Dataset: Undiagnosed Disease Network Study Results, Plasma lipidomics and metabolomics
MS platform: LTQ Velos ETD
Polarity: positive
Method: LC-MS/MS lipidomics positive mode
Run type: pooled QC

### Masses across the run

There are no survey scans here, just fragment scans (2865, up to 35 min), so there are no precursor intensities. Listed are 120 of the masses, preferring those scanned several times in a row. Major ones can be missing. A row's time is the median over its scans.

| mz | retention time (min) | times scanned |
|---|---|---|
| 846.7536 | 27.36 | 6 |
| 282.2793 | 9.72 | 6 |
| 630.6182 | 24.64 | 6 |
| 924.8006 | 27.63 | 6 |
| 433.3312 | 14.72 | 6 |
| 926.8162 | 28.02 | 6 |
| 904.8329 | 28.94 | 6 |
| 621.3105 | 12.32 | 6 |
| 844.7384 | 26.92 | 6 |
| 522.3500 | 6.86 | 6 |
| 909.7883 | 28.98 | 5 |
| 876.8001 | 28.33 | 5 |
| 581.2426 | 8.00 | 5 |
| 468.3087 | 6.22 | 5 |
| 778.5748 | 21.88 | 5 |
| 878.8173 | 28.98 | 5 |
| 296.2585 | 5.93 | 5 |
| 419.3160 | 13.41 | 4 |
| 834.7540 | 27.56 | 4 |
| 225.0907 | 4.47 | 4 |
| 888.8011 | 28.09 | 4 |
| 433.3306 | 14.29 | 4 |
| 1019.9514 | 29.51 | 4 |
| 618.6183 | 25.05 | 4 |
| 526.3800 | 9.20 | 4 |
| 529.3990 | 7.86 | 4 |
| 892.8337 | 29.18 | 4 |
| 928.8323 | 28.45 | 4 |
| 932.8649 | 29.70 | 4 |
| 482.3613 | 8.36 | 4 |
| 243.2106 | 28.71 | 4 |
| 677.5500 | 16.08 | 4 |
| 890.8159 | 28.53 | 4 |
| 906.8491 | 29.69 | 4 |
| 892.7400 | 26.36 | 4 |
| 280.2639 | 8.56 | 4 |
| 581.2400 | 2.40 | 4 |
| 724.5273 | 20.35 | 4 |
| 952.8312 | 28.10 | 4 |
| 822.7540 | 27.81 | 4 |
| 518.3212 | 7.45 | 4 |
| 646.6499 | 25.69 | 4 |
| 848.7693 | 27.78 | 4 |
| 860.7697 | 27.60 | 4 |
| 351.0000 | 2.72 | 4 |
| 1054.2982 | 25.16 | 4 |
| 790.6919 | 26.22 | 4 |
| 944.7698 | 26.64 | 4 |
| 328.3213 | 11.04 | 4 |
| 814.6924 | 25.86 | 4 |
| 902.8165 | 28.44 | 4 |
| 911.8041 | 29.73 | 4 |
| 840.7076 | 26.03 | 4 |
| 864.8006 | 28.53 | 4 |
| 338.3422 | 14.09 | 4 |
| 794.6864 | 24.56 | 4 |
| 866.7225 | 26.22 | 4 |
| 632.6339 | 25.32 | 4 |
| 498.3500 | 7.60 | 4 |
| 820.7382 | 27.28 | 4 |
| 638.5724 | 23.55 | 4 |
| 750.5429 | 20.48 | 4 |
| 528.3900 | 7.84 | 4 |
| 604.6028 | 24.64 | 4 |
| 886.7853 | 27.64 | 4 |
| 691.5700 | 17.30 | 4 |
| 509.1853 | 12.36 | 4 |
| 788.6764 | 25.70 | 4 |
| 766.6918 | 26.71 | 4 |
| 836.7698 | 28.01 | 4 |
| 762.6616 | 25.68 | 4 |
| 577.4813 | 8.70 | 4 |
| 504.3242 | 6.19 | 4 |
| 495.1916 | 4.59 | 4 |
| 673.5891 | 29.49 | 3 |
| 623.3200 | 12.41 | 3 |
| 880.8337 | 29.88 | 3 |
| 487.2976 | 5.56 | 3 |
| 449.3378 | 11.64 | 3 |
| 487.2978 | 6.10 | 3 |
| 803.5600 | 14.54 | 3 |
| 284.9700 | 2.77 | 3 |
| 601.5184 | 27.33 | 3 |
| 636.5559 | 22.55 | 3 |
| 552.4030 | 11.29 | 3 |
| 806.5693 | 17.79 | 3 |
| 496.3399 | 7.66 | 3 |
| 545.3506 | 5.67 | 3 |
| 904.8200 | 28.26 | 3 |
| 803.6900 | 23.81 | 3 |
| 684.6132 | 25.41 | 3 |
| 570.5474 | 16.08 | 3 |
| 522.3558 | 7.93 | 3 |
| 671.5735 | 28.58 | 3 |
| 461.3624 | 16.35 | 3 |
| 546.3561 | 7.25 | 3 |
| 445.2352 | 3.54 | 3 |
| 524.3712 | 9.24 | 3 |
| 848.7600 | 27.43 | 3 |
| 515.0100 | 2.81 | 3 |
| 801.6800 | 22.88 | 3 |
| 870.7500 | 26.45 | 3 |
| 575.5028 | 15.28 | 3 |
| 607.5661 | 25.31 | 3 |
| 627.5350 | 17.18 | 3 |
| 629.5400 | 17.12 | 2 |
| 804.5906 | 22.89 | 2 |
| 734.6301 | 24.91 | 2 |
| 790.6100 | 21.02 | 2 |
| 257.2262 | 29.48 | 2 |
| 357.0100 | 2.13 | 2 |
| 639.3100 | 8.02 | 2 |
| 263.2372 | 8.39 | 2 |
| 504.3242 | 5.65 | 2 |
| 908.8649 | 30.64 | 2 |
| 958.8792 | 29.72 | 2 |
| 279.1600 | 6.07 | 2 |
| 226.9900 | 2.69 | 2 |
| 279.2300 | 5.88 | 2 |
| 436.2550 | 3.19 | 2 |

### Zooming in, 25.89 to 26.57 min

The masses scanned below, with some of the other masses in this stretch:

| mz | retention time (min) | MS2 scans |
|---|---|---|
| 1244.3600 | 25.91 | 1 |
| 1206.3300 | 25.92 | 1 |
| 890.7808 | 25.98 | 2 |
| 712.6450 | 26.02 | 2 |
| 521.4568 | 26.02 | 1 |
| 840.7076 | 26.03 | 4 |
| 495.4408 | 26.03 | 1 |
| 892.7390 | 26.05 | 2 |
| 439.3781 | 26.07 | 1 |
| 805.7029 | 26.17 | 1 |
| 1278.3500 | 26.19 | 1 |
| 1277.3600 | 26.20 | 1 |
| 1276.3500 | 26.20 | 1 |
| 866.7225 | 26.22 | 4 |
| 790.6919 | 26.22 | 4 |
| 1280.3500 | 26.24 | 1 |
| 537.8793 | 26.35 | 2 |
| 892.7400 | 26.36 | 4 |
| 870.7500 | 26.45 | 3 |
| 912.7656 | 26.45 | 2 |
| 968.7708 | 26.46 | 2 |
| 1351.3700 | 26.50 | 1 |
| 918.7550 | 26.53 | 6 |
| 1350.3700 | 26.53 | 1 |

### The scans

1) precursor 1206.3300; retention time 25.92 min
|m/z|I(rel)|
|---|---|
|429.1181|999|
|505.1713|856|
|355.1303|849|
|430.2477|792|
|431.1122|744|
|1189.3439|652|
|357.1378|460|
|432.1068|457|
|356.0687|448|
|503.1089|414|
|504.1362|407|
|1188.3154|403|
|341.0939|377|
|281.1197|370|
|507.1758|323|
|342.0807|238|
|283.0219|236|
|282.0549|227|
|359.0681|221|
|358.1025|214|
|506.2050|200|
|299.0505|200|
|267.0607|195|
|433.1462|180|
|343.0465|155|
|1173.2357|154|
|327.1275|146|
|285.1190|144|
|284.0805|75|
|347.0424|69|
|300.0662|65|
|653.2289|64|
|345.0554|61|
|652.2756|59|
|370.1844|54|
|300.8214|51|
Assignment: Reads as siloxane background ion. A better scan would help confirm this.

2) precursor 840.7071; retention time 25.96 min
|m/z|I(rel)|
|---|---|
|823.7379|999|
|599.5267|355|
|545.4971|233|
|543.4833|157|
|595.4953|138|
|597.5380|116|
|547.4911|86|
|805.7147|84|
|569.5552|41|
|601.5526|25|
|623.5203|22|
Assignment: The ion is C53H94NO6+. A better scan would help confirm this. Some main peaks are unassigned, so the spectrum may be mixed.

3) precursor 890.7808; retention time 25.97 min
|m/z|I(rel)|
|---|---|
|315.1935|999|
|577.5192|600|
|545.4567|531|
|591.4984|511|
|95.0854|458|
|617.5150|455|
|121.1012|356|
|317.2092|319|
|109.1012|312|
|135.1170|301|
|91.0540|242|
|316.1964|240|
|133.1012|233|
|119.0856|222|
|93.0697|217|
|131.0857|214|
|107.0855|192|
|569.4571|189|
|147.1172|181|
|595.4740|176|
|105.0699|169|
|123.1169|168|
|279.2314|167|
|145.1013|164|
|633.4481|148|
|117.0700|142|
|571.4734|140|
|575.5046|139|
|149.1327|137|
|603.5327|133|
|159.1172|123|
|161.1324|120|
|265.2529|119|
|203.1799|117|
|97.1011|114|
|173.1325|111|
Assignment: Assigned ions: 617.5150 C39H69O5+, 591.4984 C37H67O5+, 577.5192 C37H69O4+, 545.4567 C35H61O4+, 121.1012 C9H13+, 95.0854 C7H11+. The ion is C55H104NO7+. Likely class: Glycerolipids.

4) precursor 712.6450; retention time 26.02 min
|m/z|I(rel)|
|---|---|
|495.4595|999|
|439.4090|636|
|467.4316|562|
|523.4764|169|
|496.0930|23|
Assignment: Ion formula probably C43H86NO6+.

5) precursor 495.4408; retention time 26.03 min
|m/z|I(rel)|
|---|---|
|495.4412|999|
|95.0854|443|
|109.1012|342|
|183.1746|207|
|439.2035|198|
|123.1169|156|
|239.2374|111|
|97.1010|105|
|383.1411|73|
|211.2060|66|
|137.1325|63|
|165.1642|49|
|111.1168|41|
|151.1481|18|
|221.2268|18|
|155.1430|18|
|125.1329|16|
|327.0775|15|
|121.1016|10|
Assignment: Assigned ions: 239.2374 C16H31O+, 183.1746 C12H23O+, 123.1169 C9H15+, 109.1012 C8H13+, 97.1010 C7H13+, 95.0854 C7H11+. The ion is C31H59O4+. Possibly formed in the source.

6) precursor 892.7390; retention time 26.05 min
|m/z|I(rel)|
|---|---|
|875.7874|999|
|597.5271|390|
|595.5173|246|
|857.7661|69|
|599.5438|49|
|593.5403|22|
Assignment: Ion formula probably C57H98NO6+. Some main peaks are unassigned, so the spectrum may be mixed.

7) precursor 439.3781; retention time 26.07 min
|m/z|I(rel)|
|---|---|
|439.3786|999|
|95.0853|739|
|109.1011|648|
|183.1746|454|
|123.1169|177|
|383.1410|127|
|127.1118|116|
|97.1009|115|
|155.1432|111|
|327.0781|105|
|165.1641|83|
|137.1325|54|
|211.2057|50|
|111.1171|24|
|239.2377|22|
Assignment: Peaks explained: 183.1746 C12H23O+, 109.1011 C8H13+, 95.0853 C7H11+. Ion formula probably C27H51O4+. Possibly formed in the source.

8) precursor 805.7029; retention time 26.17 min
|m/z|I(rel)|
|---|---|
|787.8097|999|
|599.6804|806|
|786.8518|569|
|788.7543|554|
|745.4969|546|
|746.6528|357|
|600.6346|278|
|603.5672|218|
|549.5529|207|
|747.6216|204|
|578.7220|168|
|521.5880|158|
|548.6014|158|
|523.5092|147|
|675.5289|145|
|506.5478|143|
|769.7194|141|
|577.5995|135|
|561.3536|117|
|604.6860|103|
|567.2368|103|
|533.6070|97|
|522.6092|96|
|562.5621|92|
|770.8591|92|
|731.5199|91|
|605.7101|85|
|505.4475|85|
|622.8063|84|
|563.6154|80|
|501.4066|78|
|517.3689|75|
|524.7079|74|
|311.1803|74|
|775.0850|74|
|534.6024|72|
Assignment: Ion formula probably C49H93N2O6+. Another ion of the same compound would help confirm this.

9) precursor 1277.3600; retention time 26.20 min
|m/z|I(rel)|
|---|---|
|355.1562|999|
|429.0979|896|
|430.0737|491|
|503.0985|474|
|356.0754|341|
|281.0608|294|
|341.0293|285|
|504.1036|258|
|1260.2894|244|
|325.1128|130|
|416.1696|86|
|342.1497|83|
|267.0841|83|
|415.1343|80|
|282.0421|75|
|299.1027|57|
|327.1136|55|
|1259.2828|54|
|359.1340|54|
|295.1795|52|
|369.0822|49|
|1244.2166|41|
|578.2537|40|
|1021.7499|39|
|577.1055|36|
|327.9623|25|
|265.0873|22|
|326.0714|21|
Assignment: Reads as siloxane background ion. A better scan would help confirm this.

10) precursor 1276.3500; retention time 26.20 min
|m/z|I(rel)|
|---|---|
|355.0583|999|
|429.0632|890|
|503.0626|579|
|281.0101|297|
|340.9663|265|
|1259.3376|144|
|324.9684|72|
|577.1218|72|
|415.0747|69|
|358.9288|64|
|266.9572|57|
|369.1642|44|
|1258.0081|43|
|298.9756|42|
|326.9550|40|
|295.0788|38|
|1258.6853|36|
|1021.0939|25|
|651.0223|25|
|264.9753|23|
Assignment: Reads as siloxane background ion. A better scan would help confirm this.

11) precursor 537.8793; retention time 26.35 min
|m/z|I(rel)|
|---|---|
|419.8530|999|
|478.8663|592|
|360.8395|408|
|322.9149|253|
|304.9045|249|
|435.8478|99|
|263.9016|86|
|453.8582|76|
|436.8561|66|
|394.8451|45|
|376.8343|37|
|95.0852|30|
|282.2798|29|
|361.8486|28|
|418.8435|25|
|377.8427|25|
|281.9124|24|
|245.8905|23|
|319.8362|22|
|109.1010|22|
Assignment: Reads as inorganic or metal-containing ion.

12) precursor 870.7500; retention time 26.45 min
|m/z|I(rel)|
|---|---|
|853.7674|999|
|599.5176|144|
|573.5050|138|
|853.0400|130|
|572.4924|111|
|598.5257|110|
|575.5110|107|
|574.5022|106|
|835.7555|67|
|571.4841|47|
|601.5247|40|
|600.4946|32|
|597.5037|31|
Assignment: Ion formula probably C55H98NO6+. What was isolated is the M+2 isotope of that ion.

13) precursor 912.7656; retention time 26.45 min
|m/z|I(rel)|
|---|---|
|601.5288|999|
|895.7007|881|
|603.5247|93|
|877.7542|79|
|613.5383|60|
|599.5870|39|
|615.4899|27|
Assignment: Ion formula probably C57H102NO7+. A better scan would help confirm this.

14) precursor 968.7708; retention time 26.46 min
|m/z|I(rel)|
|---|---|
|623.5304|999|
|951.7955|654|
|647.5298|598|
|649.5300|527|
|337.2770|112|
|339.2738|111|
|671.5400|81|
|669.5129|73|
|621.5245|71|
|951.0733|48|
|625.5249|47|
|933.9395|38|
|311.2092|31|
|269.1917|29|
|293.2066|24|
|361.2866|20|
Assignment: Ion formula probably C63H102NO6+. A better scan would help confirm this.

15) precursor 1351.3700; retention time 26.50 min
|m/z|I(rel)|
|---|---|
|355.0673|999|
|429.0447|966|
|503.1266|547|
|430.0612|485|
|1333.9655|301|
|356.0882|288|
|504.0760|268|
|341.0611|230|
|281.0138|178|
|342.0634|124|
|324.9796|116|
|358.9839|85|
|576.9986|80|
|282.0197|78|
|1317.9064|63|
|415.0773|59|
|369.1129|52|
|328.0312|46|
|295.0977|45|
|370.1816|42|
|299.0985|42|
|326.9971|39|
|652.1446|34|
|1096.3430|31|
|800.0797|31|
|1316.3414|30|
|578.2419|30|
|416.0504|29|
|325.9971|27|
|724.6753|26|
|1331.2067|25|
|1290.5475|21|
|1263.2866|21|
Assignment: Reads as siloxane background ion. A better scan would help confirm this.

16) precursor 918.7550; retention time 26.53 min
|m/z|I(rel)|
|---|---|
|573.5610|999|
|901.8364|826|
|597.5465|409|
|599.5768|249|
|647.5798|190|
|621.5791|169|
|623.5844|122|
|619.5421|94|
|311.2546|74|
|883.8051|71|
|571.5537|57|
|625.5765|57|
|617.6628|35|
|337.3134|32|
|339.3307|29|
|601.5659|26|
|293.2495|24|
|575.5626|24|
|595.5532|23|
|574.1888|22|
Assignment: Assigned ions: 647.5798 C45H75O2+, 621.5791 C40H77O4+, 619.5421 C43H71O2+, 599.5768 C41H75O2+, 597.5465 C37H73O5+, 573.5610 C39H73O2+. Ion formula probably C59H100NO6+.

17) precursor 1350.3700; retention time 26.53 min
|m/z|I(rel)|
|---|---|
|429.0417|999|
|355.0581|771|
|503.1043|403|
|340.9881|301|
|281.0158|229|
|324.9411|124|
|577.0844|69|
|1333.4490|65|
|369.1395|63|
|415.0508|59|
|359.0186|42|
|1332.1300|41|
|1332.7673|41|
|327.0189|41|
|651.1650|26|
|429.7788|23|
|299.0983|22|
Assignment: Reads as siloxane background ion. A better scan would help confirm this.

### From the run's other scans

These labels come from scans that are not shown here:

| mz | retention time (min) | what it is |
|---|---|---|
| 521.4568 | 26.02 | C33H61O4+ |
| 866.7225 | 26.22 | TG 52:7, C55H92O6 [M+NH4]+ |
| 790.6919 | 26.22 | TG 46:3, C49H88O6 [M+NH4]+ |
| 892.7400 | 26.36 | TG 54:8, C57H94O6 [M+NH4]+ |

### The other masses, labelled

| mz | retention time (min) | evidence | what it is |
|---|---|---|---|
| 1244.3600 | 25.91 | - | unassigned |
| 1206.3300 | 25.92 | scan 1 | probably a siloxane background ion |
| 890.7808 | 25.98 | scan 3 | C55H104NO7+ |
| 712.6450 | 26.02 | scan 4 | tentatively C43H86NO6+ |
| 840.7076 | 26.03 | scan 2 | probably C53H94NO6+ (the spectrum may be mixed) |
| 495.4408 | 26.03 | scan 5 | C31H59O4+ |
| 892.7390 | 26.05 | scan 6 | tentatively C57H98NO6+ (the spectrum may be mixed) |
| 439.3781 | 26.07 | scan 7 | tentatively C27H51O4+ |
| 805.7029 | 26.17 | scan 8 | tentatively C49H93N2O6+ |
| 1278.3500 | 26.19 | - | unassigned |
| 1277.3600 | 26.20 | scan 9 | probably a siloxane background ion |
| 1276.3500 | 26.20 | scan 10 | probably a siloxane background ion |
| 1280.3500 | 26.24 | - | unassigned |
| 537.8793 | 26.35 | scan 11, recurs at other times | probably an inorganic or metal-containing ion (perhaps background, or a peak's tail) |
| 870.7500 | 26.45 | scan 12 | perhaps an isotope peak of C55H98NO6+ |
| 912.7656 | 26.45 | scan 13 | tentatively C57H102NO7+ |
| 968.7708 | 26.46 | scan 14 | tentatively C63H102NO6+ |
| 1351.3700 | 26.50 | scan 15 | probably a siloxane background ion |
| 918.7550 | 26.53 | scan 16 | tentatively C59H100NO6+ |
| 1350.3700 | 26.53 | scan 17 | probably a siloxane background ion |